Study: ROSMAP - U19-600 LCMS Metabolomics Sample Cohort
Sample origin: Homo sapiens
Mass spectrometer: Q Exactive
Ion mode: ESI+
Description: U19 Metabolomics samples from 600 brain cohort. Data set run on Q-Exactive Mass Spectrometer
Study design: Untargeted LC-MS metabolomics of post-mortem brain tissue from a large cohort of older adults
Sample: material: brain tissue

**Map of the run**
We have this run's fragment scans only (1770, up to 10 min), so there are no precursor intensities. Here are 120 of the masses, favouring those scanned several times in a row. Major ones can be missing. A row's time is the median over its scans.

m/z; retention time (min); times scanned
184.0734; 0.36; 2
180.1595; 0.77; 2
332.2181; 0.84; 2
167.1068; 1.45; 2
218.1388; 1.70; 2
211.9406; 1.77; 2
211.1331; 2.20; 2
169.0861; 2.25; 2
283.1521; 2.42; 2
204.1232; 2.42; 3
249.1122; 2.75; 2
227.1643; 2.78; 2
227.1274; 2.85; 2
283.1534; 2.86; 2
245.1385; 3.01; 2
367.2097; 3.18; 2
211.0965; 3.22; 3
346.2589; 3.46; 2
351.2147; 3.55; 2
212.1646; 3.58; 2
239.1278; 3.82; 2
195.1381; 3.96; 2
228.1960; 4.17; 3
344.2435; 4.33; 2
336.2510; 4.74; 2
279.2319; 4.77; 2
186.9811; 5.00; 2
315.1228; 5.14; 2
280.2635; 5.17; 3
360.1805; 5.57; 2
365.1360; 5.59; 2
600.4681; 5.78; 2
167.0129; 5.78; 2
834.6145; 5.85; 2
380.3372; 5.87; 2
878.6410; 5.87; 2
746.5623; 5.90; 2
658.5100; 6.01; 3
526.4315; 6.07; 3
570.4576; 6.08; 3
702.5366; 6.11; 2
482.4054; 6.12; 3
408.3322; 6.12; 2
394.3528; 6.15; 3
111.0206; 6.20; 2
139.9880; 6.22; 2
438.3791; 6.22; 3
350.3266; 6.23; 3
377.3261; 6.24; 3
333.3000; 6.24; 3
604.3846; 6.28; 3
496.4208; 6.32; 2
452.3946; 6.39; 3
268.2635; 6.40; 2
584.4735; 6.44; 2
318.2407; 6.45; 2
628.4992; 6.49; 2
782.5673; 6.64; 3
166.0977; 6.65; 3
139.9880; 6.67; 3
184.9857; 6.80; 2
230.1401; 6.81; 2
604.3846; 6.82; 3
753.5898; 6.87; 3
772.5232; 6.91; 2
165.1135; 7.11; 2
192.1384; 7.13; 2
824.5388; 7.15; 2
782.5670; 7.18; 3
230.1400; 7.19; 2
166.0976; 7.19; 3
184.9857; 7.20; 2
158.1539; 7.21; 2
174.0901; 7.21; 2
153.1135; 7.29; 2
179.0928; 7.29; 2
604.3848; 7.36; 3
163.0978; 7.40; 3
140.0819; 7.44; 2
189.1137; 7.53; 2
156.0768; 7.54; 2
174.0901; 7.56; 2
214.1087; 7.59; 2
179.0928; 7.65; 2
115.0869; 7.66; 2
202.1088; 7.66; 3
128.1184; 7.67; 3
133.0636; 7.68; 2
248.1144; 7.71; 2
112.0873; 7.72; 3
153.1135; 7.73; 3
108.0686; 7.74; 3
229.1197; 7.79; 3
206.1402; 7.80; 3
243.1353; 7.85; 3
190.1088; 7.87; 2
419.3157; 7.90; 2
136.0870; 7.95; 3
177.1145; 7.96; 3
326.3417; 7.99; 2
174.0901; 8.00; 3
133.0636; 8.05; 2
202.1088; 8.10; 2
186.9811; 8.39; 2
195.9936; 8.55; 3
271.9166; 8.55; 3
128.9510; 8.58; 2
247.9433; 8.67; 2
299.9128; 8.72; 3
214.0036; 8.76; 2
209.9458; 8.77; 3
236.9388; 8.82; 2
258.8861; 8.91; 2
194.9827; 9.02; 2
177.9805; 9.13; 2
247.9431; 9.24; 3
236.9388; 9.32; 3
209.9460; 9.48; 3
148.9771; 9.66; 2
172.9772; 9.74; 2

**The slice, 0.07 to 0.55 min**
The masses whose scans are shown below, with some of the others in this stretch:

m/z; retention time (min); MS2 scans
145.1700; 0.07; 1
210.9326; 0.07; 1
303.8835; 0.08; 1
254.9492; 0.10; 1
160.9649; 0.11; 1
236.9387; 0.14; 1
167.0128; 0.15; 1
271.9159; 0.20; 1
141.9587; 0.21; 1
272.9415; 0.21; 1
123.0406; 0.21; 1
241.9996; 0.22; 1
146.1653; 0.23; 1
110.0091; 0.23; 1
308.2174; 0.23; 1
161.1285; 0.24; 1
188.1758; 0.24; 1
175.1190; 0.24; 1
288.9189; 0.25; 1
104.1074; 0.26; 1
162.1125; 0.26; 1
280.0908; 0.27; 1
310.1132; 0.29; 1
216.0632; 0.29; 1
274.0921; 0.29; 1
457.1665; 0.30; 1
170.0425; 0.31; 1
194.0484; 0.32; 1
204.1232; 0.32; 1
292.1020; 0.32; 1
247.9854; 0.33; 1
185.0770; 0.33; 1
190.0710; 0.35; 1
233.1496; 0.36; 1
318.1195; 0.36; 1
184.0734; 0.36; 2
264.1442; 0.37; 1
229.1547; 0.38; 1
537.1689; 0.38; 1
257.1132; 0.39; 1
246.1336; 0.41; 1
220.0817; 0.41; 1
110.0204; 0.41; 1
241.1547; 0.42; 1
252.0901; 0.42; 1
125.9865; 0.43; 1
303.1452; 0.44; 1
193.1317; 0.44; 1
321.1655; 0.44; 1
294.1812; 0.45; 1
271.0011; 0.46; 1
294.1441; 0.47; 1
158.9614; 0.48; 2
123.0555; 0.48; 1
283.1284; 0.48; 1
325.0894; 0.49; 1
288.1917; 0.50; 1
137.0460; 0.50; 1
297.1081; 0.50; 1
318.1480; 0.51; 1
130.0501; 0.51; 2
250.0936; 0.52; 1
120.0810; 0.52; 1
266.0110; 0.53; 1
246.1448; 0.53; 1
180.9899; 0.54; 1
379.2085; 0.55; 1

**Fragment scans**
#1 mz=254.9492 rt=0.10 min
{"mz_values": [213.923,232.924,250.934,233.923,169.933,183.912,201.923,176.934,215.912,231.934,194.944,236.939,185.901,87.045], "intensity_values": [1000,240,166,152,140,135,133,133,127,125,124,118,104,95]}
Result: Likely inorganic or metal-containing ion. Confidence 0.65.

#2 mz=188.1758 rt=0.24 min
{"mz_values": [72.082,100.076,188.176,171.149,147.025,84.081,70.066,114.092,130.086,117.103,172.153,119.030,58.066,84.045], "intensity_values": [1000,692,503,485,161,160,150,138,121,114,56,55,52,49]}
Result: [M+H]+, C9H21N3O, CC(=O)NCCCNCCCCN, N1-Acetylspermidine [level 2]. (Organic acids and derivatives > Carboximidic acids and derivatives).
Fragment ions:
  58.066: C3H8N+
  70.066: C4H8N+
  72.082: C4H10N+ (piece *CCCCN)
  84.081: C5H10N+
  100.076: C5H10NO+ (piece *CCCNC(C)=O)
  114.092: C6H12NO+ (loss of C3H10N2)
  117.103: C5H13N2O+ (piece *NCCCNC(C)=O)
  171.149: C9H19N2O+ (loss of NH3)
  188.176: C9H22N3O+ precursor

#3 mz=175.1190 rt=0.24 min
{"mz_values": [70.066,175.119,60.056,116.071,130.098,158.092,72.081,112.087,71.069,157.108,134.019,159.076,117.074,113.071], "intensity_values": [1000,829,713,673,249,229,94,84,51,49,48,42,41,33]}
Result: The ion is C6H15N4O2+. Confidence 1.00. Likely class: Carboxylic acids and derivatives.
Fragment ions:
  70.066: C4H8N+
  72.081: C4H10N+
  112.087: C5H10N3+ (loss of CH5NO2)
  116.071: C5H10NO2+ (loss of CH5N3)
  130.098: C5H12N3O+ (loss of CH3NO)
  157.108: C6H13N4O+ (loss of H2O)
  158.092: C6H12N3O2+ (loss of NH3)
  175.119: C6H15N4O2+ precursor

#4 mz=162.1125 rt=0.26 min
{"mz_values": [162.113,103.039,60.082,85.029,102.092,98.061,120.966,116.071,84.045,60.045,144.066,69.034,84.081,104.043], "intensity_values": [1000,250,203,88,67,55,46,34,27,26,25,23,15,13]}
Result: The ion is C7H16NO3+. Confidence 1.00.
Fragment ions:
  60.045: C2H6NO+
  60.082: C3H10N+
  69.034: C4H5O+
  84.045: C4H6NO+
  84.081: C5H10N+ (loss of C2H6O3)
  85.029: C4H5O2+
  98.061: C5H8NO+
  102.092: C5H12NO+ (loss of C2H4O2)
  103.039: C4H7O3+ (loss of C3H9N)
  116.071: C5H10NO2+ (loss of C2H6O)
  162.113: C7H16NO3+ precursor

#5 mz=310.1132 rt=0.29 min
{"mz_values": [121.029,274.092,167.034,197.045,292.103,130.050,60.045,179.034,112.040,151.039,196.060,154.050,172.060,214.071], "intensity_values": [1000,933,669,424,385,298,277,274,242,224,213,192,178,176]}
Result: Neutral formula C11H19NO9 ([M+H]+); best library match N-acetylneuraminate, SMILES CC(O)=NC1C(O)CC(O)(C(=O)O)OC1C(O)C(O)CO. The spectrum does not separate it from Aceneuramic acid (CC(=O)NC(C(O)CC(=O)C(=O)O)C(O)C(O)C(O)CO). Compound class: Organooxygen compounds.
Fragment ions:
  60.045: C2H6NO+
  112.040: C5H6NO2+
  121.029: C7H5O2+
  130.050: C5H8NO3+
  151.039: C8H7O3+
  154.050: C7H8NO3+
  167.034: C8H7O4+
  172.060: C7H10NO4+
  179.034: C9H7O4+
  196.060: C9H10NO4+
  197.045: C9H9O5+
  214.071: C9H12NO5+
  274.092: C11H16NO7+ (loss of 2 H2O)
  292.103: C11H18NO8+ (loss of H2O)

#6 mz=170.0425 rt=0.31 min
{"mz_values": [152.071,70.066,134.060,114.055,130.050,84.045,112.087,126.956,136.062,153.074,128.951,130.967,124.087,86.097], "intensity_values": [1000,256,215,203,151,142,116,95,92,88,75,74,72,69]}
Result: Best ion formula, uncertain: C5H9NNaO4+. This scan alone may not settle the call. Much of the strong signal is not assigned to this ion.

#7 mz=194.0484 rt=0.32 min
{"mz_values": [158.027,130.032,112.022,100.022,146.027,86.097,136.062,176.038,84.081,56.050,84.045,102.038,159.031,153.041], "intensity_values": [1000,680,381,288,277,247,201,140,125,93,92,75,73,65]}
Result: Ion C6H12NO4S+, likely [M+H]+ of C6H11NO4S; structure open. Confidence 0.97. Likely class: Carboxylic acids and derivatives.
Candidates for C6H11NO4S [M+H]+, with the chance of each:
  2-(1,2-dihydroxyethyl)-1,3-thiazolidine-4-carboxylic acid, O=C(O)C1CSC(C(O)CO)N1, p=0.10
  not listed, p=0.90
Fragment ions:
  56.050: C3H6N+
  84.045: C4H6NO+
  84.081: C5H10N+
  86.097: C5H12N+
  100.022: C4H6NS+ (loss of C2H6O4)
  102.038: C4H8NS+ (loss of C2H4O4)
  112.022: C5H6NS+
  130.032: C5H8NOS+ (loss of CH2O2 + H2O)
  146.027: C5H8NO2S+ (loss of CH4O2)
  158.027: C6H8NO2S+ (loss of 2 H2O)
  176.038: C6H10NO3S+ (loss of H2O)

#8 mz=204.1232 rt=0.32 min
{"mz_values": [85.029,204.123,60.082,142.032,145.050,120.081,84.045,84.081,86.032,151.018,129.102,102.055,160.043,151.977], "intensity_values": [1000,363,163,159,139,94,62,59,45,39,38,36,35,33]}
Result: The ion is C9H18NO4+. Confidence 1.00. Likely class: Carboxylic acids and derivatives.
Fragment ions:
  60.082: C3H10N+
  84.045: C4H6NO+
  84.081: C5H10N+
  85.029: C4H5O2+
  120.081: C8H10N+
  145.050: C6H9O4+ (loss of C3H9N)
  204.123: C9H18NO4+ precursor

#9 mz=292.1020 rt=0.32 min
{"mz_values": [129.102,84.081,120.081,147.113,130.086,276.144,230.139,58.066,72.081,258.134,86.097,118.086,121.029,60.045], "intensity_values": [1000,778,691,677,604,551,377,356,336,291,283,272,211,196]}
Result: Ion C11H18NO8+, likely [M+H-H2O]+ of C11H19NO9; structure open. This scan alone may not settle the call. Confidence 0.77.
Fragment ions:
  58.066: C3H8N+
  60.045: C2H6NO+
  72.081: C4H10N+
  84.081: C5H10N+
  86.097: C5H12N+
  118.086: C5H12NO2+
  120.081: C8H10N+
  121.029: C7H5O2+
  130.086: C6H12NO2+

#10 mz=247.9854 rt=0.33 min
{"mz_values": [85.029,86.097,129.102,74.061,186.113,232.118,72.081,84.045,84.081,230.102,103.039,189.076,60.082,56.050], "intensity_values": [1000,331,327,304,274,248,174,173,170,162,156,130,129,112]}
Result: By mass alone: 85.029 C4H5O2+. Possible markers: 85.029 (the acylcarnitine marker).

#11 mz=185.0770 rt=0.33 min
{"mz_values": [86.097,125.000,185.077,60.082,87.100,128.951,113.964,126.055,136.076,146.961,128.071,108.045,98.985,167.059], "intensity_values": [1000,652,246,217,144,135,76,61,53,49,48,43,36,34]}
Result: [M]+ of C5H15NO4P, probably Phosphocholine, C[N+](C)(C)CCOP(=O)([O-])O. The selected precursor is its M+1 isotope peak. Confidence 0.89.

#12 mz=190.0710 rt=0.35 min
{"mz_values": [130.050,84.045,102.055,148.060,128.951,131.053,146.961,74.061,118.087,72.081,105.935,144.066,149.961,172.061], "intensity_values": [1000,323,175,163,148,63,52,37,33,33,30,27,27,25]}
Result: Level 2: N-acetyl-dl-glutamic acid | C7H11NO5 | [M+H]+ | CC(O)=NC(CCC(=O)O)C(=O)O. Compound class: Carboxylic acids and derivatives.
Fragment ions:
  84.045: C4H6NO+
  102.055: C4H8NO2+ (loss of C3H4O3)
  130.050: C5H8NO3+ (piece *CC(N=C(C)O)C(=O)O)
  144.066: C6H10NO3+ (loss of CH2O2)
  148.060: C5H10NO4+ (loss of C2H2O)
  172.061: C7H10NO4+ (loss of H2O)

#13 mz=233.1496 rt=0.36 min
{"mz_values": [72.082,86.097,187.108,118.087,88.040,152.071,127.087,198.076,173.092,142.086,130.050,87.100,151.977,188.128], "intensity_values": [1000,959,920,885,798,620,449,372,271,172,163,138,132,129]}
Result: Ion C10H21N2O4+, likely [M+H]+ of C10H20N2O4; structure open. Confidence 0.88. Likely class: Carboxylic acids and derivatives.
Fragment ions:
  72.082: C4H10N+
  86.097: C5H12N+
  88.040: C3H6NO2+
  118.087: C5H12NO2+
  127.087: C6H11N2O+
  130.050: C5H8NO3+
  142.086: C7H12NO2+ (loss of C3H9NO2)
  152.071: C8H10NO2+
  173.092: C7H13N2O3+ (loss of C3H8O)
  187.108: C8H15N2O3+ (loss of C2H6O)
  188.128: C9H18NO3+ (loss of CH3NO)

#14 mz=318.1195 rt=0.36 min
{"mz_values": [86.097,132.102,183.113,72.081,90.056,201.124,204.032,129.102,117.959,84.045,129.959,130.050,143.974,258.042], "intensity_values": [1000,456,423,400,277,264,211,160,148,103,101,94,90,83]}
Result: By mass alone: 132.102 C6H14NO2+, 130.050 C5H8NO3+, 129.102 C6H13N2O+, 90.056 C3H8NO2+, 86.097 C5H12N+, 84.045 C4H6NO+. Possible markers: 86.097 (leucine or isoleucine immonium). Tentative formulas, best first: C14H16N5O4+, score 0.22.

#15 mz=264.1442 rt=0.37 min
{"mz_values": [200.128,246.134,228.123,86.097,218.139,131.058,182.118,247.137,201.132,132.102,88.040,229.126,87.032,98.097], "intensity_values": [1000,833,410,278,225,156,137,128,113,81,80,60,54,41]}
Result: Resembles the [M+H]+ spectrum of a known compound (CC(C)CC(NC(C=O)C(O)C(O)C(O)CO)C(=O)O, m/z 294.1547); the precursor differs by -CH2O. 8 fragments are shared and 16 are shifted. Likely C11H21NO6, observed as [M+H]+. The scaffold is a hypothesis.
Fragment ions:
  86.097: C5H12N+
  88.040: C3H6NO2+
  98.097: C6H12N+
  132.102: C6H14NO2+
  182.118: C10H16NO2+
  200.128: C10H18NO3+ (loss of CH2O2 + H2O)
  218.139: C10H20NO4+ (loss of CH2O2)
  228.123: C11H18NO4+ (loss of 2 H2O)
  246.134: C11H20NO5+ (loss of H2O)

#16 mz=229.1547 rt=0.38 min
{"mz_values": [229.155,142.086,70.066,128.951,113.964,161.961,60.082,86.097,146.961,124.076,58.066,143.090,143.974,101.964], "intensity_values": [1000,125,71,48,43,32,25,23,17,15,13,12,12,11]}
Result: Ion C11H21N2O3+, likely [M+H]+ of C11H20N2O3; structure open. Confidence 0.75.
Fragment ions:
  58.066: C3H8N+
  60.082: C3H10N+
  70.066: C4H8N+
  86.097: C5H12N+
  124.076: C7H10NO+
  142.086: C7H12NO2+ (loss of C4H9NO)
  229.155: C11H21N2O3+ precursor

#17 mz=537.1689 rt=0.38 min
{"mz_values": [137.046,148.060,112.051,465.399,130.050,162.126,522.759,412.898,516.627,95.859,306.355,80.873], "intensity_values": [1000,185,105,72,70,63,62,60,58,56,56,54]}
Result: Best ion formula, uncertain: C20H25N8O10+. This scan alone may not settle the call. Confidence 0.74.
Candidates for C10H12N4O5 [2M+H]+, with the chance of each:
  Inosine, O=c1nc[nH]c2c1ncn2C1OC(CO)C(O)C1O, p=0.17
  not listed, p=0.83
Fragment ions:
  112.051: C4H6N3O+
  130.050: C5H8NO3+
  137.046: C5H5N4O+
  148.060: C5H10NO4+

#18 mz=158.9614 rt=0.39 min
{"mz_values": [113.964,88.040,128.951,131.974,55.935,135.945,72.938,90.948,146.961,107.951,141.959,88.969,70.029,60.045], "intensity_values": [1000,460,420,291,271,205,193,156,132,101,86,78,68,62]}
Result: Likely salt cluster ion. Confidence 0.80.

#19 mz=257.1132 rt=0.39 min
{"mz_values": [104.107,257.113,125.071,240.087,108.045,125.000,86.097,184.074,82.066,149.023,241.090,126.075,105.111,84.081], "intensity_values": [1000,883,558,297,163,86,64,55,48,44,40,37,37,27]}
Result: Tentatively 1-(beta-Ribofuranosyl)-1,4-dihydronicotinamide, NC(=O)C1=CN(C2OC(CO)C(O)C2O)C=CC1 (C11H16N2O5, [M+H]+). Confidence 0.62.
Candidates for C11H16N2O5 [M+H]+, with the chance of each:
  1-(beta-Ribofuranosyl)-1,4-dihydronicotinamide, NC(=O)C1=CN(C2OC(CO)C(O)C2O)C=CC1, p=0.62
  not listed, p=0.38
Fragment ions:
  82.066: C5H8N+
  86.097: C5H12N+
  104.107: C5H14NO+
  108.045: C6H6NO+
  125.071: C6H9N2O+
  149.023: C8H5O3+
  240.087: C11H14NO5+ (loss of NH3)
  257.113: C11H17N2O5+ precursor

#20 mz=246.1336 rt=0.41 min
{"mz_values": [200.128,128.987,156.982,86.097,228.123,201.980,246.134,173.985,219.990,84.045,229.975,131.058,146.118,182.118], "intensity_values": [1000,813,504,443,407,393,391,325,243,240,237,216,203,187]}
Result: The ion is C11H20NO5+.

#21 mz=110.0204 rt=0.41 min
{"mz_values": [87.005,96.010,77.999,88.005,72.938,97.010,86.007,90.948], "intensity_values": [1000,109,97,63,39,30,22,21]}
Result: Likely inorganic or metal-containing ion. Confidence 0.92.

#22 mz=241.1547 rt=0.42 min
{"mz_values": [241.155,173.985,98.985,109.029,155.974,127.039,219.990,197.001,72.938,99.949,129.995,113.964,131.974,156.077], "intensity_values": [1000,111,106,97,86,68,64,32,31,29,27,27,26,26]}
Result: Best ion formula, uncertain: C12H21N2O3+. This scan alone may not settle the call.

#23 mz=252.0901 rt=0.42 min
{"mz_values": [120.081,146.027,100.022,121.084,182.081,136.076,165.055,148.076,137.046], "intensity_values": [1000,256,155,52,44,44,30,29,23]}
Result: Tentative formulas, best first: C9H18NO5S+, score 0.85. Top candidate: [M+H]+ of C9H17NO5S. Assuming C9H18NO5S+: assigned ions: 182.081 C9H12NO3+, 146.027 C5H8NO2S+, 136.076 C8H10NO+, 120.081 C8H10N+, 100.022 C4H6NS+.

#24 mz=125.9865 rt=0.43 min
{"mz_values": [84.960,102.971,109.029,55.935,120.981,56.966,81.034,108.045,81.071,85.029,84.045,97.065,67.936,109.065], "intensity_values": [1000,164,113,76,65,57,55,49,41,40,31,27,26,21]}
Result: Likely calcium adduct ion: CaC3H4NO2+. Confidence 0.65.

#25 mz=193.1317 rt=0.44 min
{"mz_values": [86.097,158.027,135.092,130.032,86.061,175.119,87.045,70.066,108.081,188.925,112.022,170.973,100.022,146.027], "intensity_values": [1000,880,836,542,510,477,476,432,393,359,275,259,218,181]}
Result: By mass alone: 135.092 C8H11N2+, 86.097 C5H12N+, 86.061 C4H8NO+. Possible markers: 86.097 (leucine or isoleucine immonium).

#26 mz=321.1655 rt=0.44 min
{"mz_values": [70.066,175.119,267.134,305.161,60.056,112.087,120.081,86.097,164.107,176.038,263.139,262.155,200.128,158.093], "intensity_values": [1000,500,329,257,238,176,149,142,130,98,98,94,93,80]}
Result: Best ion formula, uncertain: C13H25N2O7+. This ion alone may not settle the call. Confidence 0.73.
Fragment ions:
  70.066: C4H8N+
  86.097: C5H12N+
  120.081: C8H10N+
  164.107: C10H14NO+
  200.128: C10H18NO3+
  267.134: C13H19N2O4+ (loss of 3 H2O)

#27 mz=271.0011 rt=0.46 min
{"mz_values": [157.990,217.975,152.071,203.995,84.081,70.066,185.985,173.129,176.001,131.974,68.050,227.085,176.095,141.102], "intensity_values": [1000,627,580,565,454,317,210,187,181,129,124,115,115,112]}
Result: Likely iron adduct ion: FeC5H14N3O4Cl+. Confidence 0.76.

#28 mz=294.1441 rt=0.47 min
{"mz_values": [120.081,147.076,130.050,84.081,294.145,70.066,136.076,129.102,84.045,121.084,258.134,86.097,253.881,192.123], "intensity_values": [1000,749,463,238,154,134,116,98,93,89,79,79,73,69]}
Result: Tentative: Phe-Gln (C14H19N3O4, [M+H]+), NC(=O)CCC(NC(=O)C(N)Cc1ccccc1)C(=O)O, or a close isomer. Compound class: Organic acids and derivatives > Carboxylic acids and derivatives.
Fragment ions:
  84.045: C4H6NO+
  84.081: C5H10N+
  86.097: C5H12N+
  120.081: C8H10N+
  129.102: C6H13N2O+
  130.050: C5H8NO3+
  147.076: C5H11N2O3+
  294.145: C14H20N3O4+ precursor

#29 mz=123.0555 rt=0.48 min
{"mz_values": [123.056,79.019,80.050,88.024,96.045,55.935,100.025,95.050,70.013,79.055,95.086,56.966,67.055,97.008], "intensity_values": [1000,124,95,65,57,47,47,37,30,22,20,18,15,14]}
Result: [M+H]+ of C6H6N2O, probably Nicotinamide, NC(=O)c1cccnc1.

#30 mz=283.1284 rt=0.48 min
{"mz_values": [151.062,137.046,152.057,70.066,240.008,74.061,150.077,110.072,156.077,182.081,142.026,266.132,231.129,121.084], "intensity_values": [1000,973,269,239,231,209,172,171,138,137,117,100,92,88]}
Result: The ion is C13H19N2O5+.

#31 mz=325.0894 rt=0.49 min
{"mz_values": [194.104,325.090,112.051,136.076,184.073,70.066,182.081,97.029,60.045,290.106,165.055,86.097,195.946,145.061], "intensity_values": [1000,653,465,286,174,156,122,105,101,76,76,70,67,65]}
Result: By mass alone: 145.061 C5H9N2O3+, 136.076 C8H10NO+, 112.051 C4H6N3O+, 97.029 C5H5O2+, 86.097 C5H12N+. Possible markers: 136.076 (tyrosine immonium). Tentative formulas, best first: C11H13N6O6+, score 0.13.

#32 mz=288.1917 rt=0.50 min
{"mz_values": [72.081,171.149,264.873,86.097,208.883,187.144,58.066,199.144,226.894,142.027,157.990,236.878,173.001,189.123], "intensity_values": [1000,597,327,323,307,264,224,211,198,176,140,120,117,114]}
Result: Best ion formula, uncertain: C13H26N3O4+. Confidence 0.78.
Candidates for C13H25N3O4 [M+H]+, with the chance of each:
  Val-Val-Ala, CC(NC(=O)C(NC(=O)C(N)C(C)C)C(C)C)C(=O)O, p=0.14
  Val-Gly-Ile, CCC(C)C(NC(=O)CNC(=O)C(N)C(C)C)C(=O)O, p=0.09
  Val-Ala-Val, CC(NC(=O)C(N)C(C)C)C(=O)NC(C(=O)O)C(C)C, p=0.09
  Val-Ile-Gly, CCC(C)C(NC(=O)C(N)C(C)C)C(=O)NCC(=O)O, p=0.04
  not listed, p=0.64
Fragment ions:
  58.066: C3H8N+
  72.081: C4H10N+
  86.097: C5H12N+
  142.027: C6H6O4+•
  171.149: C9H19N2O+
  187.144: C9H19N2O2+
  189.123: C8H17N2O3+ (loss of C5H9NO)
  199.144: C10H19N2O2+ (loss of C3H7NO2)

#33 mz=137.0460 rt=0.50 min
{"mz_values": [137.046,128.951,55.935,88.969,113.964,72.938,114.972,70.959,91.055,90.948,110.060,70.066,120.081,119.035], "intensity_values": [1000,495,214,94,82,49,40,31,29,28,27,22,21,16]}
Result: Best ion formula, uncertain: C5H5N4O+. This scan alone may not settle the call.

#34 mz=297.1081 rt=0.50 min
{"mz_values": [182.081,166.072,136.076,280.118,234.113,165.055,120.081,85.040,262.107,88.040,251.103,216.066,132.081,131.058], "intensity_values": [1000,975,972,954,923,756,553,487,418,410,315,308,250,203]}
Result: [M+H]+ of C13H16N2O6; a weak lead is Aspartyltyrosine, NC(CC(=O)O)C(=O)NC(Cc1ccc(O)cc1)C(=O)O or something close to it. Confidence 0.59. Likely class: Carboxylic acids and derivatives.
Fragment ions:
  85.040: C3H5N2O+
  88.040: C3H6NO2+
  120.081: C8H10N+
  132.081: C9H10N+
  136.076: C8H10NO+
  165.055: C9H9O3+
  166.072: C5H12NO5+
  182.081: C9H12NO3+
  216.066: C12H10NO3+
  251.103: C12H15N2O4+ (loss of CH2O2)

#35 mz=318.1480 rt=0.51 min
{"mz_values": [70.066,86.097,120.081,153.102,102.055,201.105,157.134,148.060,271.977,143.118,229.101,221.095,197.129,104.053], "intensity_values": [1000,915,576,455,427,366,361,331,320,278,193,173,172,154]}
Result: [M+H]+ of C13H23N3O4S; a weak lead is Pro-Met-Ala, CSCCC(NC(=O)C1CCCN1)C(=O)NC(C)C(=O)O or something close to it. Confidence 0.60. Likely class: Carboxylic acids and derivatives.
Fragment ions:
  70.066: C4H8N+
  86.097: C5H12N+
  102.055: C4H8NO2+
  104.053: C4H10NS+
  120.081: C8H10N+
  143.118: C7H15N2O+
  148.060: C5H10NO4+
  153.102: C8H13N2O+
  157.134: C8H17N2O+
  197.129: C10H17N2O2+
  201.105: C9H17N2OS+
  221.095: C8H17N2O3S+ (loss of C5H7NO)
  229.101: C10H17N2O2S+ (loss of C3H7NO2)

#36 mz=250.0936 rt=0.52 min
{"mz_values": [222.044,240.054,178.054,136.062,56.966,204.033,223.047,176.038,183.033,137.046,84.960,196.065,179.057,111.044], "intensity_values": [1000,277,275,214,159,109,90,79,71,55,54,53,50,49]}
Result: The ion is C10H12N5O3+. This scan alone may not settle the call. Much of the strong signal is not assigned to this ion.

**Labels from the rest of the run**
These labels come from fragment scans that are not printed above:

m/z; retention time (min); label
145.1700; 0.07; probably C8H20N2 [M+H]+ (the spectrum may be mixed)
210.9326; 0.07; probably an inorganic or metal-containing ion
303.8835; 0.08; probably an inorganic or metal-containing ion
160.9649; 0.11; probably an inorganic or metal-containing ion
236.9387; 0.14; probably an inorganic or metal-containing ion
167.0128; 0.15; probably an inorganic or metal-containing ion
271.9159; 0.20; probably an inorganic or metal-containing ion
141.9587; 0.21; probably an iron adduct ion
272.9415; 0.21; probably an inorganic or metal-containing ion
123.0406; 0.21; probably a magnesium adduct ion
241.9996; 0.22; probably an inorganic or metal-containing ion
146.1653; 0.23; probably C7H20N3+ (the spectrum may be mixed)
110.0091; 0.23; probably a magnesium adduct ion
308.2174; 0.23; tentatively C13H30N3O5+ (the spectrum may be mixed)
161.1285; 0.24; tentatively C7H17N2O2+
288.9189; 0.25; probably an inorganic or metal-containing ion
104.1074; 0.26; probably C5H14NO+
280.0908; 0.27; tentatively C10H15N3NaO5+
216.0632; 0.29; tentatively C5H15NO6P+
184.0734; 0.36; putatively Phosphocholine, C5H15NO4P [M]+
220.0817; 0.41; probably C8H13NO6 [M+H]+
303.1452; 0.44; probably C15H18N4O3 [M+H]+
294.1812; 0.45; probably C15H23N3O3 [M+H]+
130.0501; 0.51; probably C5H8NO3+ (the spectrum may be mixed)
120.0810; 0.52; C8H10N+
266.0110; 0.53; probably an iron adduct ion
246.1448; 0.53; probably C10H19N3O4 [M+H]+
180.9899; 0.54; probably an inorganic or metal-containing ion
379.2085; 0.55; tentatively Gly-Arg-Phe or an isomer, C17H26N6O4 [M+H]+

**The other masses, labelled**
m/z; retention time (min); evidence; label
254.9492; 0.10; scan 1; probably an inorganic or metal-containing ion
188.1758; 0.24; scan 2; putatively N1-Acetylspermidine, C9H21N3O [M+H]+
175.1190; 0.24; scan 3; C6H15N4O2+
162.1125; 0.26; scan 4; C7H16NO3+
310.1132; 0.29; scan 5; putatively N-acetylneuraminate or an isomer, C11H19NO9 [M+H]+
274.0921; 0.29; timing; probably [M+H-2H2O]+ of the molecule that gives 310.1132 (putatively N-acetylneuraminate or an isomer)
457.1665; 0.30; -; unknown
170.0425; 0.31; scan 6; tentatively C5H9NNaO4+ (the spectrum may be mixed)
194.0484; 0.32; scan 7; probably C6H11NO4S [M+H]+
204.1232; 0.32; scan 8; C9H18NO4+
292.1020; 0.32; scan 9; probably C11H19NO9 [M+H-H2O]+
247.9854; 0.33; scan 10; unknown
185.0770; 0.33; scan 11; perhaps an isotope peak of C5H15NO4P+
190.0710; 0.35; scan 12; putatively N-acetyl-dl-glutamic acid, C7H11NO5 [M+H]+
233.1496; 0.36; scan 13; probably C10H20N2O4 [M+H]+
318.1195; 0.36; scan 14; unknown
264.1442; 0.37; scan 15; probably C11H21NO6 [M+H]+
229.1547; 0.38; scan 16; probably C11H20N2O3 [M+H]+
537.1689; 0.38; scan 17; tentatively C20H25N8O10+
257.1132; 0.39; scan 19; tentatively 1-(beta-Ribofuranosyl)-1,4-dihydronicotinamide, C11H16N2O5 [M+H]+
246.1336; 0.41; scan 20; probably C11H20NO5+
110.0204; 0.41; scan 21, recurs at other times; probably an inorganic or metal-containing ion (perhaps background, or a peak's tail)
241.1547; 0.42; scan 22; tentatively C12H21N2O3+
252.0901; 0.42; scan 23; unknown
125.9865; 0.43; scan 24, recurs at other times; probably a calcium adduct ion (perhaps background, or a peak's tail)
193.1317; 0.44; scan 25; unknown
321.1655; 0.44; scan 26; tentatively C13H25N2O7+
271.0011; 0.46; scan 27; probably an iron adduct ion
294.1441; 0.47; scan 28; tentatively Phe-Gln or an isomer, C14H19N3O4 [M+H]+
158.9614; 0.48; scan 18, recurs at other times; probably a salt cluster ion (perhaps background, or a peak's tail)
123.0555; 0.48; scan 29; likely Nicotinamide, C6H6N2O [M+H]+
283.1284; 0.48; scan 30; probably C13H19N2O5+
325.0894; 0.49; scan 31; unknown
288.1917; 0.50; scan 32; tentatively C13H26N3O4+
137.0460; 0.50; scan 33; tentatively C5H5N4O+
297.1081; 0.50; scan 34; tentatively Aspartyltyrosine or an isomer, C13H16N2O6 [M+H]+
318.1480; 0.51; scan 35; tentatively Pro-Met-Ala or an isomer, C13H23N3O4S [M+H]+
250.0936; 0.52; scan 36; probably C10H12N5O3+ (the spectrum may be mixed)

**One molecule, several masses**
- At 0.29 min, 2 masses probably come from one molecule, putatively N-acetylneuraminate or an isomer (C11H19NO9): 310.1132 [M+H]+ and 274.0921 [M+H-2H2O]+.